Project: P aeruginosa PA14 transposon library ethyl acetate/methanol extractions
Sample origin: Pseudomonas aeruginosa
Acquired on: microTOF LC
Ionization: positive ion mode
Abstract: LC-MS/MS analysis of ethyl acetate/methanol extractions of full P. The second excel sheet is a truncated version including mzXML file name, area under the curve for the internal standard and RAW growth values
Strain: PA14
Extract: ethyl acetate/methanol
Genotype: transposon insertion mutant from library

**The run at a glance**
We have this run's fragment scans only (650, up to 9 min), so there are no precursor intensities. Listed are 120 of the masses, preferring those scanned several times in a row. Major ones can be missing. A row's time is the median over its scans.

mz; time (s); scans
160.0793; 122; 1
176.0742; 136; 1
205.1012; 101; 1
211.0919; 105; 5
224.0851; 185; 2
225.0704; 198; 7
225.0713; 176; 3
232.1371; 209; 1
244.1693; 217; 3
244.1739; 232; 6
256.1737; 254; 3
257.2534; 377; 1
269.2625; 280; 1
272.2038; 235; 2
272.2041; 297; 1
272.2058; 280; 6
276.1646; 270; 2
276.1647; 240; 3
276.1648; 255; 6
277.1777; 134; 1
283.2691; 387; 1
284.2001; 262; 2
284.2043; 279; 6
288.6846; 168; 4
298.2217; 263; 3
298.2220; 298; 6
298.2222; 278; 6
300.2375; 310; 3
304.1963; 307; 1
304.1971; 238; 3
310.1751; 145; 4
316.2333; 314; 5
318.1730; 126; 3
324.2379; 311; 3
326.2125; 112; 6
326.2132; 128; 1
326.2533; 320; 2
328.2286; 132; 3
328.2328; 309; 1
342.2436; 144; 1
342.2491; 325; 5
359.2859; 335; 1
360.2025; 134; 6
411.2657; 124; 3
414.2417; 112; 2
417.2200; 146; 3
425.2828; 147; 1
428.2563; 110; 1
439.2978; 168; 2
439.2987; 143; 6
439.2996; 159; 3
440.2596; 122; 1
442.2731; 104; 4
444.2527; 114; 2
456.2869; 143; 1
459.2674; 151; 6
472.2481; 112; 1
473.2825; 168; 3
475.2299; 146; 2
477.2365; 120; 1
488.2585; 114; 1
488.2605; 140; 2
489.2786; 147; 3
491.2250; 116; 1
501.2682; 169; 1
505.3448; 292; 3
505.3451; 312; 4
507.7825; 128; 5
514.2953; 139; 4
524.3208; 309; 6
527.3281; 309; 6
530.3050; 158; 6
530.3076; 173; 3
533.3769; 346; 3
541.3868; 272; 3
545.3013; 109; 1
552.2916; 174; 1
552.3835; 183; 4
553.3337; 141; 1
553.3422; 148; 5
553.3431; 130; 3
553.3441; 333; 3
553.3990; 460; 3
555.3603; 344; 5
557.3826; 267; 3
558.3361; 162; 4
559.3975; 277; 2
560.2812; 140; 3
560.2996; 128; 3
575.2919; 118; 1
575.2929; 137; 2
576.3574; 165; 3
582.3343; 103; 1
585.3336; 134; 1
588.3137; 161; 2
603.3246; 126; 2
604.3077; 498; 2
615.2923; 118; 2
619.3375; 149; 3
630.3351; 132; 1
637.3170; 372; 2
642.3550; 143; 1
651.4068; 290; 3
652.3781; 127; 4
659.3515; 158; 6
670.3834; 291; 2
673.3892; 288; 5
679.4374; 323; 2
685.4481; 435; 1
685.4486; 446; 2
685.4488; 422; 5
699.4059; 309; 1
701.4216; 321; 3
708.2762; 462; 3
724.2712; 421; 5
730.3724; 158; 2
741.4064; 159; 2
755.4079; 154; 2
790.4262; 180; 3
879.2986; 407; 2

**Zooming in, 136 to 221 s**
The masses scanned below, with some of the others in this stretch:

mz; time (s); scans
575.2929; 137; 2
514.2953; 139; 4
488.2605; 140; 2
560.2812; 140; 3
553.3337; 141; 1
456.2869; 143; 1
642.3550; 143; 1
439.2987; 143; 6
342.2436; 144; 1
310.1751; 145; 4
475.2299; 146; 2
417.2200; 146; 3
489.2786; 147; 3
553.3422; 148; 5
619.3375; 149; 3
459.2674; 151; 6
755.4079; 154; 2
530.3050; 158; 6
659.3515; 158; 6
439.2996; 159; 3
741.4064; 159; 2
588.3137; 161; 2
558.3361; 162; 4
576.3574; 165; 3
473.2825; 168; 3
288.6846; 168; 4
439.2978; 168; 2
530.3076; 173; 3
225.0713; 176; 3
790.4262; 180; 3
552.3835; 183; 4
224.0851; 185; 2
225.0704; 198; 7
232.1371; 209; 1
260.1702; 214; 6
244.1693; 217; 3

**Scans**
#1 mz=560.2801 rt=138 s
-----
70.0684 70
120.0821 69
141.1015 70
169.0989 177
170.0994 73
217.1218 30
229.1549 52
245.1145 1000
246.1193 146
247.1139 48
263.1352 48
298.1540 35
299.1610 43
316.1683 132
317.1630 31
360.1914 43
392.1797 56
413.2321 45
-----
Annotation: [M+H]+ of C27H37N5O8; probably CC(N)C(=O)N1CCCC1C(=O)NC(Cc1ccccc1)C(=O)N1CCCC1C(=O)NC(CCC(=O)O)C(=O)O or a near isomer.
Assigned peaks:
- m/z 120.0821 C8H10N+
- m/z 141.1015 C7H13N2O+
- m/z 169.0989 C8H13N2O2+
- m/z 229.1549 C11H21N2O3+
- m/z 247.1139 C18H15O+
- m/z 263.1352 C9H19N4O5+

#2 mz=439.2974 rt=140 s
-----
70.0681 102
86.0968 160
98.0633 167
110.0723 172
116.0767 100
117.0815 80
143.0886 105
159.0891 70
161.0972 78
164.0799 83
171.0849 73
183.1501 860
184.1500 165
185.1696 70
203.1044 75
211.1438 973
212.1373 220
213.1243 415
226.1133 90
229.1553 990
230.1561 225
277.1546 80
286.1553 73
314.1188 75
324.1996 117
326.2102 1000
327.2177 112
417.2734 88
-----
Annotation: C22H39N4O5+; most likely C22H38N4O5 as [M+H]+. No structure assigned. A better scan would help confirm this.
Candidates for C22H38N4O5 [M+H]+, with the chance of each:
- CCC(C)C(N)C(=O)N1CCCC1C(=O)NC(CC(C)C)C(=O)N1CCCC1C(=O)O (in silico): 6%
- CC(C)CC(N)C(=O)N1CCCC1C(=O)NC(CC(C)C)C(=O)N1CCCC1C(=O)O (in silico): 5%
- CCC(C)C(NC(=O)C1CCCN1C(=O)C(N)CC(C)C)C(=O)N1CCCC1C(=O)O (in silico): 3%
- not listed: 86%
Assigned peaks:
- m/z 86.0968 C5H12N+
- m/z 110.0723 C5H8N3+
- m/z 161.0972 C11H13O+
- m/z 183.1501 C10H19N2O+
- m/z 211.1438 C11H19N2O2+
- m/z 212.1373 C10H18N3O2+
- m/z 213.1243 C10H17N2O3+
- m/z 229.1553 C11H21N2O3+
- m/z 277.1546 C15H21N2O3+

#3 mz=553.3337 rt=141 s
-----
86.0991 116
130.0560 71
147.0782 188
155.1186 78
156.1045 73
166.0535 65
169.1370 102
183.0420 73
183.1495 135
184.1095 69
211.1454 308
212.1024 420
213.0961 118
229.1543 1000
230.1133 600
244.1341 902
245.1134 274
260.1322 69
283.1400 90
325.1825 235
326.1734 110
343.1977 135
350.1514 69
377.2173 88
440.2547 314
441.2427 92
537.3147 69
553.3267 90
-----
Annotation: Tentative composition C26H45N6O7+.
Assigned peaks:
- m/z 147.0782 C5H11N2O3+
- m/z 155.1186 C8H15N2O+
- m/z 183.1495 C10H19N2O+
- m/z 211.1454 C11H19N2O2+
- m/z 212.1024 C9H14N3O3+
- m/z 229.1543 C11H21N2O3+
- m/z 230.1133 C9H16N3O4+
- m/z 244.1341 C15H18NO2+
- m/z 283.1400 C12H19N4O4+
- m/z 325.1825 C10H25N6O6+
- m/z 326.1734 C15H24N3O5+

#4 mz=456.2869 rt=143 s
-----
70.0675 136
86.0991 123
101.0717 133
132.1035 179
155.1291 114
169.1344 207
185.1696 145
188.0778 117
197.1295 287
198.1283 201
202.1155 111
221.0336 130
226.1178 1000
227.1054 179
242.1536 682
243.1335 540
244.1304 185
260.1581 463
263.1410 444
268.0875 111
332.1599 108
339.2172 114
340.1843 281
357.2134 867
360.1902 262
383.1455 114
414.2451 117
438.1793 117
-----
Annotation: C21H38N5O6+; most likely C21H37N5O6 as [M+H]+. No structure assigned. A better scan would help confirm this.
Candidates for C21H37N5O6 [M+H]+, with the chance of each:
- CC(C)CC(NC(=O)C(CCC(N)=O)NC(=O)C1CCCN1C(=O)C(N)C(C)C)C(=O)O (in silico): 12%
- CCC(C)C(NC(=O)C(CCC(N)=O)NC(=O)C1CCCN1C(=O)C(N)C(C)C)C(=O)O (in silico): 4%
- not listed: 84%
Assigned peaks:
- m/z 101.0717 C4H9N2O+
- m/z 132.1035 C6H14NO2+
- m/z 155.1291 C7H15N4+
- m/z 169.1344 C9H17N2O+
- m/z 188.0778 C5H10N5O3+
- m/z 197.1295 C10H17N2O2+
- m/z 198.1283 C14H16N+
- m/z 226.1178 C10H16N3O3+
- m/z 227.1054 C15H15O2+
- m/z 242.1536 C16H20NO+
- m/z 243.1335 C11H19N2O4+
- m/z 260.1581 C11H22N3O4+
- m/z 332.1599 C12H22N5O6+
- m/z 340.1843 C16H26N3O5+
- m/z 357.2134 C16H29N4O5+

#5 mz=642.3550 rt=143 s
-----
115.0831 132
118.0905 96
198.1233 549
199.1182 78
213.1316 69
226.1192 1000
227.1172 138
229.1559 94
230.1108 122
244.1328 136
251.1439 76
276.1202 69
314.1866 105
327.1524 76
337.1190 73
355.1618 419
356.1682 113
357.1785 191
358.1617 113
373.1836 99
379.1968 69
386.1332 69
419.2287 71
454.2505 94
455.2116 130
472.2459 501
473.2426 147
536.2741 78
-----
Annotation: Tentative composition C28H48N7O10+. A better scan would help confirm this.
Assigned peaks:
- m/z 198.1233 C9H16N3O2+
- m/z 199.1182 C8H15N4O2+
- m/z 226.1192 C10H16N3O3+
- m/z 227.1172 C14H15N2O+
- m/z 229.1559 C11H21N2O3+
- m/z 386.1332 C14H20N5O8+
- m/z 536.2741 C25H38N5O8+

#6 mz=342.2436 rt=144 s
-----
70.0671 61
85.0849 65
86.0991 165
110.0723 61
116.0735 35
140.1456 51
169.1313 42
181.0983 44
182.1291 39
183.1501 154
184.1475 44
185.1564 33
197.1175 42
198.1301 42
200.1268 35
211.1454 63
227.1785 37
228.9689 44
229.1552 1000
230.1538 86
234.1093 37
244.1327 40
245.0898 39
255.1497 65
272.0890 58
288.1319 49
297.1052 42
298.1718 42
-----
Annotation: [M+H]+ of C17H31N3O4; probably diprotin A, CCC(C)C(N)C(=O)N1CCCC1C(=O)NC(C(=O)O)C(C)CC or a near isomer. A better scan would help confirm this.
Candidates for C17H31N3O4 [M+H]+, with the chance of each:
- diprotin A, CCC(C)C(N)C(=O)N1CCCC1C(=O)NC(C(=O)O)C(C)CC: 18%
- not listed: 82%
Assigned peaks:
- m/z 110.0723 C5H8N3+
- m/z 181.0983 C9H13N2O2+
- m/z 183.1501 C10H19N2O+
- m/z 197.1175 C11H17O3+
- m/z 211.1454 C11H19N2O2+
- m/z 229.1552 C11H21N2O3+
- m/z 230.1538 C15H20NO+

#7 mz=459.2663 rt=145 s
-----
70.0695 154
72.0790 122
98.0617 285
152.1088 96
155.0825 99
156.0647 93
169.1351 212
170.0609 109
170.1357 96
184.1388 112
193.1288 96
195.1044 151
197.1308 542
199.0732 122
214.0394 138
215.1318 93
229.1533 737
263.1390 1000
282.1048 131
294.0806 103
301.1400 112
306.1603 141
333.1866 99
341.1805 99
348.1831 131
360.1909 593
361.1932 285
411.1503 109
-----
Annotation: Tentative composition C24H35N4O5+. A better scan would help confirm this.
Candidates for C24H34N4O5 [M+H]+, with the chance of each:
- CC(C)C(N)C(=O)N1CCCC1C(=O)N1CCCC1C(=O)NC(Cc1ccccc1)C(=O)O (in silico): 7%
- CC(C)C(NC(=O)C1CCCN1)C(=O)N1CCCC1C(=O)NC(Cc1ccccc1)C(=O)O (in silico): 4%
- CC(C)C(N)C(=O)N1CCCC1C(=O)NC(Cc1ccccc1)C(=O)N1CCCC1C(=O)O (in silico): 3%
- not listed: 86%
Assigned peaks:
- m/z 72.0790 C4H10N+
- m/z 98.0617 C5H8NO+
- m/z 152.1088 C9H14NO+
- m/z 155.0825 C7H11N2O2+
- m/z 156.0647 C7H10NO3+
- m/z 169.1351 C9H17N2O+
- m/z 170.0609 C11H8NO+
- m/z 193.1288 C6H17N4O3+
- m/z 197.1308 C15H17+
- m/z 229.1533 C11H21N2O3+
- m/z 263.1390 C14H19N2O3+
- m/z 301.1400 C18H21O4+
- m/z 341.1805 C15H25N4O5+
- m/z 360.1909 C19H26N3O4+

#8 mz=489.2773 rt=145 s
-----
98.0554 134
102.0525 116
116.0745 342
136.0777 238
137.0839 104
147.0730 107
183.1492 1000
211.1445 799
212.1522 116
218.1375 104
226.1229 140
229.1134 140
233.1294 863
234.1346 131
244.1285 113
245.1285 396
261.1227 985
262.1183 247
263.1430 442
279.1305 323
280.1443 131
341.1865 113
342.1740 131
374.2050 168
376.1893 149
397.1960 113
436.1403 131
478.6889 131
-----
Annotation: Tentative composition C25H37N4O6+. A better scan would help confirm this.
Candidates for C25H36N4O6 [M+H]+, with the chance of each:
- CC(C)CC(N)C(=O)N1CCCC1C(=O)NC(Cc1ccc(O)cc1)C(=O)N1CCCC1C(=O)O: 15%
- not listed: 85%
Assigned peaks:
- m/z 183.1492 C10H19N2O+
- m/z 211.1445 C11H19N2O2+
- m/z 218.1375 C10H20NO4+
- m/z 226.1229 C15H16NO+
- m/z 229.1134 C5H17N4O6+
- m/z 233.1294 C13H17N2O2+
- m/z 244.1285 C10H18N3O4+
- m/z 245.1285 C14H17N2O2+
- m/z 261.1227 C14H17N2O3+
- m/z 262.1183 C13H16N3O3+
- m/z 263.1430 C19H19O+
- m/z 279.1305 C9H19N4O6+
- m/z 280.1443 C17H18N3O+
- m/z 341.1865 C20H25N2O3+
- m/z 374.2050 C20H28N3O4+

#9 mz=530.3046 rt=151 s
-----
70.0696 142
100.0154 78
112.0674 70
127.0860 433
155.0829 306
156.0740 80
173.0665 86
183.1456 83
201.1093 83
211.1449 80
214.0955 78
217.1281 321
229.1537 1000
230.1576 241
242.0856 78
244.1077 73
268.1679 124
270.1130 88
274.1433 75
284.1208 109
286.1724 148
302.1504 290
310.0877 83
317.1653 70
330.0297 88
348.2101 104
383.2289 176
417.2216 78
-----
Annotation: [M+H]+ of C27H39N5O6; a weak lead is CCC(C)C(NC(=O)C1CCCN1C(=O)CNC(=O)C1CCCN1C(=O)C(N)Cc1ccccc1)C(=O)O or something close to it. A better scan would help confirm this.
Candidates for C27H39N5O6 [M+H]+, with the chance of each:
- CCC(C)C(NC(=O)C1CCCN1C(=O)CNC(=O)C1CCCN1C(=O)C(N)Cc1ccccc1)C(=O)O: 26%
- CC(C)CC(NC(=O)C1CCCN1C(=O)CNC(=O)C1CCCN1C(=O)C(N)Cc1ccccc1)C(=O)O (in silico): 6%
- CCC(C)C(NC(=O)C1CCCN1C(=O)C(Cc1ccccc1)NC(=O)C1CCCN1C(=O)CN)C(=O)O: 3%
- not listed: 65%
Assigned peaks:
- m/z 127.0860 C6H11N2O+
- m/z 155.0829 C7H11N2O2+
- m/z 173.0665 C5H9N4O3+
- m/z 211.1449 C11H19N2O2+
- m/z 217.1281 C8H17N4O3+
- m/z 229.1537 C11H21N2O3+
- m/z 242.0856 C8H12N5O4+
- m/z 244.1077 C13H14N3O2+
- m/z 270.1130 C16H16NO3+
- m/z 274.1433 C16H20NO3+
- m/z 286.1724 C8H24N5O6+
- m/z 302.1504 C16H20N3O3+
- m/z 417.2216 C26H29N2O3+

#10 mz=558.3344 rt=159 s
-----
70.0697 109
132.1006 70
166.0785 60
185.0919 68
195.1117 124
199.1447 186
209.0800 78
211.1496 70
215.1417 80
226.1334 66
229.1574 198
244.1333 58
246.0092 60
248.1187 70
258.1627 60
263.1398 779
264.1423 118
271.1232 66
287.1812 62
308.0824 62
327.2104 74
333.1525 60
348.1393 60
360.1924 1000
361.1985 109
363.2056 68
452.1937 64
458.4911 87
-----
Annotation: [M+H]+ of C29H43N5O6; probably CC(C)C(N)C(=O)NC(C(=O)N1CCCC1C(=O)N1CCCC1C(=O)NC(Cc1ccccc1)C(=O)O)C(C)C or a near isomer. Likely class: Polypeptides. A better scan would help confirm this.
Assigned peaks:
- m/z 185.0919 C8H13N2O3+
- m/z 195.1117 C10H15N2O2+
- m/z 199.1447 C10H19N2O2+
- m/z 211.1496 C16H19+
- m/z 215.1417 C15H19O+
- m/z 226.1334 C14H16N3+
- m/z 229.1574 C16H21O+
- m/z 244.1333 C15H18NO2+
- m/z 248.1187 C16H14N3+
- m/z 258.1627 C15H20N3O+
- m/z 263.1398 C14H19N2O3+
- m/z 271.1232 C19H15N2+
- m/z 287.1812 C22H23+
- m/z 333.1525 C16H21N4O4+
- m/z 360.1924 C19H26N3O4+

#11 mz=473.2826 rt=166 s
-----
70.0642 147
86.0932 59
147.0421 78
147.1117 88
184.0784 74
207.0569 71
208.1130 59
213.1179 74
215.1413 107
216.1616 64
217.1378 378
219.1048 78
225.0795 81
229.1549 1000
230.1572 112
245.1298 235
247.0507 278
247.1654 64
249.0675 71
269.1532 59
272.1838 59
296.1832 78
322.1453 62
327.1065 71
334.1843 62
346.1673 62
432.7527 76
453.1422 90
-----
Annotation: C25H37N4O5+; most likely C25H36N4O5 as [M+H]+. No structure assigned. A better scan would help confirm this.
Candidates for C25H36N4O5 [M+H]+, with the chance of each:
- CCC(C)C(NC(=O)C1CCCN1C(=O)C(Cc1ccccc1)NC(=O)C1CCCN1)C(=O)O (in silico): 14%
- not listed: 86%
Assigned peaks:
- m/z 70.0642 C4H8N+
- m/z 147.1117 C6H15N2O2+
- m/z 207.0569 C13H7N2O+
- m/z 208.1130 C15H14N+
- m/z 213.1179 C5H17N4O5+
- m/z 225.0795 C12H9N4O+
- m/z 229.1549 C11H21N2O3+
- m/z 247.1654 C11H23N2O4+
- m/z 269.1532 C18H21O2+
- m/z 272.1838 C14H26NO4+
- m/z 296.1832 C16H26NO4+

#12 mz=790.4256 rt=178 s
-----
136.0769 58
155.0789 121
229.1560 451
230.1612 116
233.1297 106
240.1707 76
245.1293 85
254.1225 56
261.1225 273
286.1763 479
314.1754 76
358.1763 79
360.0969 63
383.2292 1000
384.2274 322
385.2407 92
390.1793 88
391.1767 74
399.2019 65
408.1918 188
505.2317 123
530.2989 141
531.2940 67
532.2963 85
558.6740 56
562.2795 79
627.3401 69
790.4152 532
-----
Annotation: [M+H]+ of C41H55N7O9; a weak lead is CCC(C)C(NC(=O)C1CCCN1C(=O)CNC(=O)C1CCCN1C(=O)C(Cc1ccccc1)NC(=O)C1CCCN1C(=O)C(N)Cc1ccc(O)cc1)C(=O)O or something close to it.
Assigned peaks:
- m/z 136.0769 C8H10NO+
- m/z 240.1707 C12H22N3O2+
- m/z 245.1293 C14H17N2O2+
- m/z 261.1225 C14H17N2O3+
- m/z 790.4152 C41H56N7O9+ (precursor)

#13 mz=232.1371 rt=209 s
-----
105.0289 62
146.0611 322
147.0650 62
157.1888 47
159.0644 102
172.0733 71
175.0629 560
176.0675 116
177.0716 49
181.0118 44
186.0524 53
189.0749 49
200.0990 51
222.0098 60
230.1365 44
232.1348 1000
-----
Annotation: Probably not a sample metabolite as such: calcium adduct ion, CaC13H22N+. A better scan would help confirm this.

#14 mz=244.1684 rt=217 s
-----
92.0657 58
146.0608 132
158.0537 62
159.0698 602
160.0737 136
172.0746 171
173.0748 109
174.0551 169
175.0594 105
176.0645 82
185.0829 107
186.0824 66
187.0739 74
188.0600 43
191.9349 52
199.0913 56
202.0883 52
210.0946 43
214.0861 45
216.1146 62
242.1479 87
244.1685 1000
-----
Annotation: Tentative composition C16H22NO+.

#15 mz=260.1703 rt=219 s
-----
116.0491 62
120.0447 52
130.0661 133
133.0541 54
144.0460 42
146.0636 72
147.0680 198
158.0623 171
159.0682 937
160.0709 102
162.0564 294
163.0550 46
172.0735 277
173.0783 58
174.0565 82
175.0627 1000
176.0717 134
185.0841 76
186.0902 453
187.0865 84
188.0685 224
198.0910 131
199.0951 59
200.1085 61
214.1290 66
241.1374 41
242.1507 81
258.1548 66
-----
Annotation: Probably not a sample metabolite as such: calcium adduct ion, CaC15H26N+.

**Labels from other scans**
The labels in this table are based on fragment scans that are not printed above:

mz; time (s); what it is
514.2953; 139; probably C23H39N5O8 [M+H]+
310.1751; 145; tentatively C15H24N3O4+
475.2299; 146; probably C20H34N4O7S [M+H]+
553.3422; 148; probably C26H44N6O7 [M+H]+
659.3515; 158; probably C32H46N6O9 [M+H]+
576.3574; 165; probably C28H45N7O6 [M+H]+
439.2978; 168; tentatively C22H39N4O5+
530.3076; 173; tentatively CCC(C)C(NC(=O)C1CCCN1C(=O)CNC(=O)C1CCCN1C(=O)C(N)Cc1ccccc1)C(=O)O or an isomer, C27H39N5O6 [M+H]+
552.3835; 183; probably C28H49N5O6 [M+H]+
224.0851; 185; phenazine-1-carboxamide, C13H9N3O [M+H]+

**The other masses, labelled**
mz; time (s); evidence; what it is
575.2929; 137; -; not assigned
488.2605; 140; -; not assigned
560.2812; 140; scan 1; likely CC(N)C(=O)N1CCCC1C(=O)NC(Cc1ccccc1)C(=O)N1CCCC1C(=O)NC(CCC(=O)O)C(=O)O or an isomer, C27H37N5O8 [M+H]+
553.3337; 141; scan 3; tentatively C26H45N6O7+
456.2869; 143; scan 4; probably C21H37N5O6 [M+H]+
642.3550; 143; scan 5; tentatively C28H48N7O10+
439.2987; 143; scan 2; probably C22H38N4O5 [M+H]+
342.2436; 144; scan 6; likely diprotin A or an isomer, C17H31N3O4 [M+H]+
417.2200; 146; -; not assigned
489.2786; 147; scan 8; tentatively C25H37N4O6+
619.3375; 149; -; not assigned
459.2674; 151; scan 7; tentatively C24H35N4O5+
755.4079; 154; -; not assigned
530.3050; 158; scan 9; tentatively CCC(C)C(NC(=O)C1CCCN1C(=O)CNC(=O)C1CCCN1C(=O)C(N)Cc1ccccc1)C(=O)O or an isomer, C27H39N5O6 [M+H]+
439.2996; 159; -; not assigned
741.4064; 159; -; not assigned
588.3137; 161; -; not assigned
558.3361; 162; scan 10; likely CC(C)C(N)C(=O)NC(C(=O)N1CCCC1C(=O)N1CCCC1C(=O)NC(Cc1ccccc1)C(=O)O)C(C)C or an isomer, C29H43N5O6 [M+H]+
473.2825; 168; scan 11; probably C25H36N4O5 [M+H]+
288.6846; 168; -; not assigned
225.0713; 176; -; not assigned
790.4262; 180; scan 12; tentatively CCC(C)C(NC(=O)C1CCCN1C(=O)CNC(=O)C1CCCN1C(=O)C(Cc1ccccc1)NC(=O)C1CCCN1C(=O)C(N)Cc1ccc(O)cc1)C(=O)O or an isomer, C41H55N7O9 [M+H]+
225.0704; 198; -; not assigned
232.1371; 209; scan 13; probably a calcium adduct ion
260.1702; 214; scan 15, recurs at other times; probably a calcium adduct ion (perhaps background, or a peak's tail)
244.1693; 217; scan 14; tentatively C16H22NO+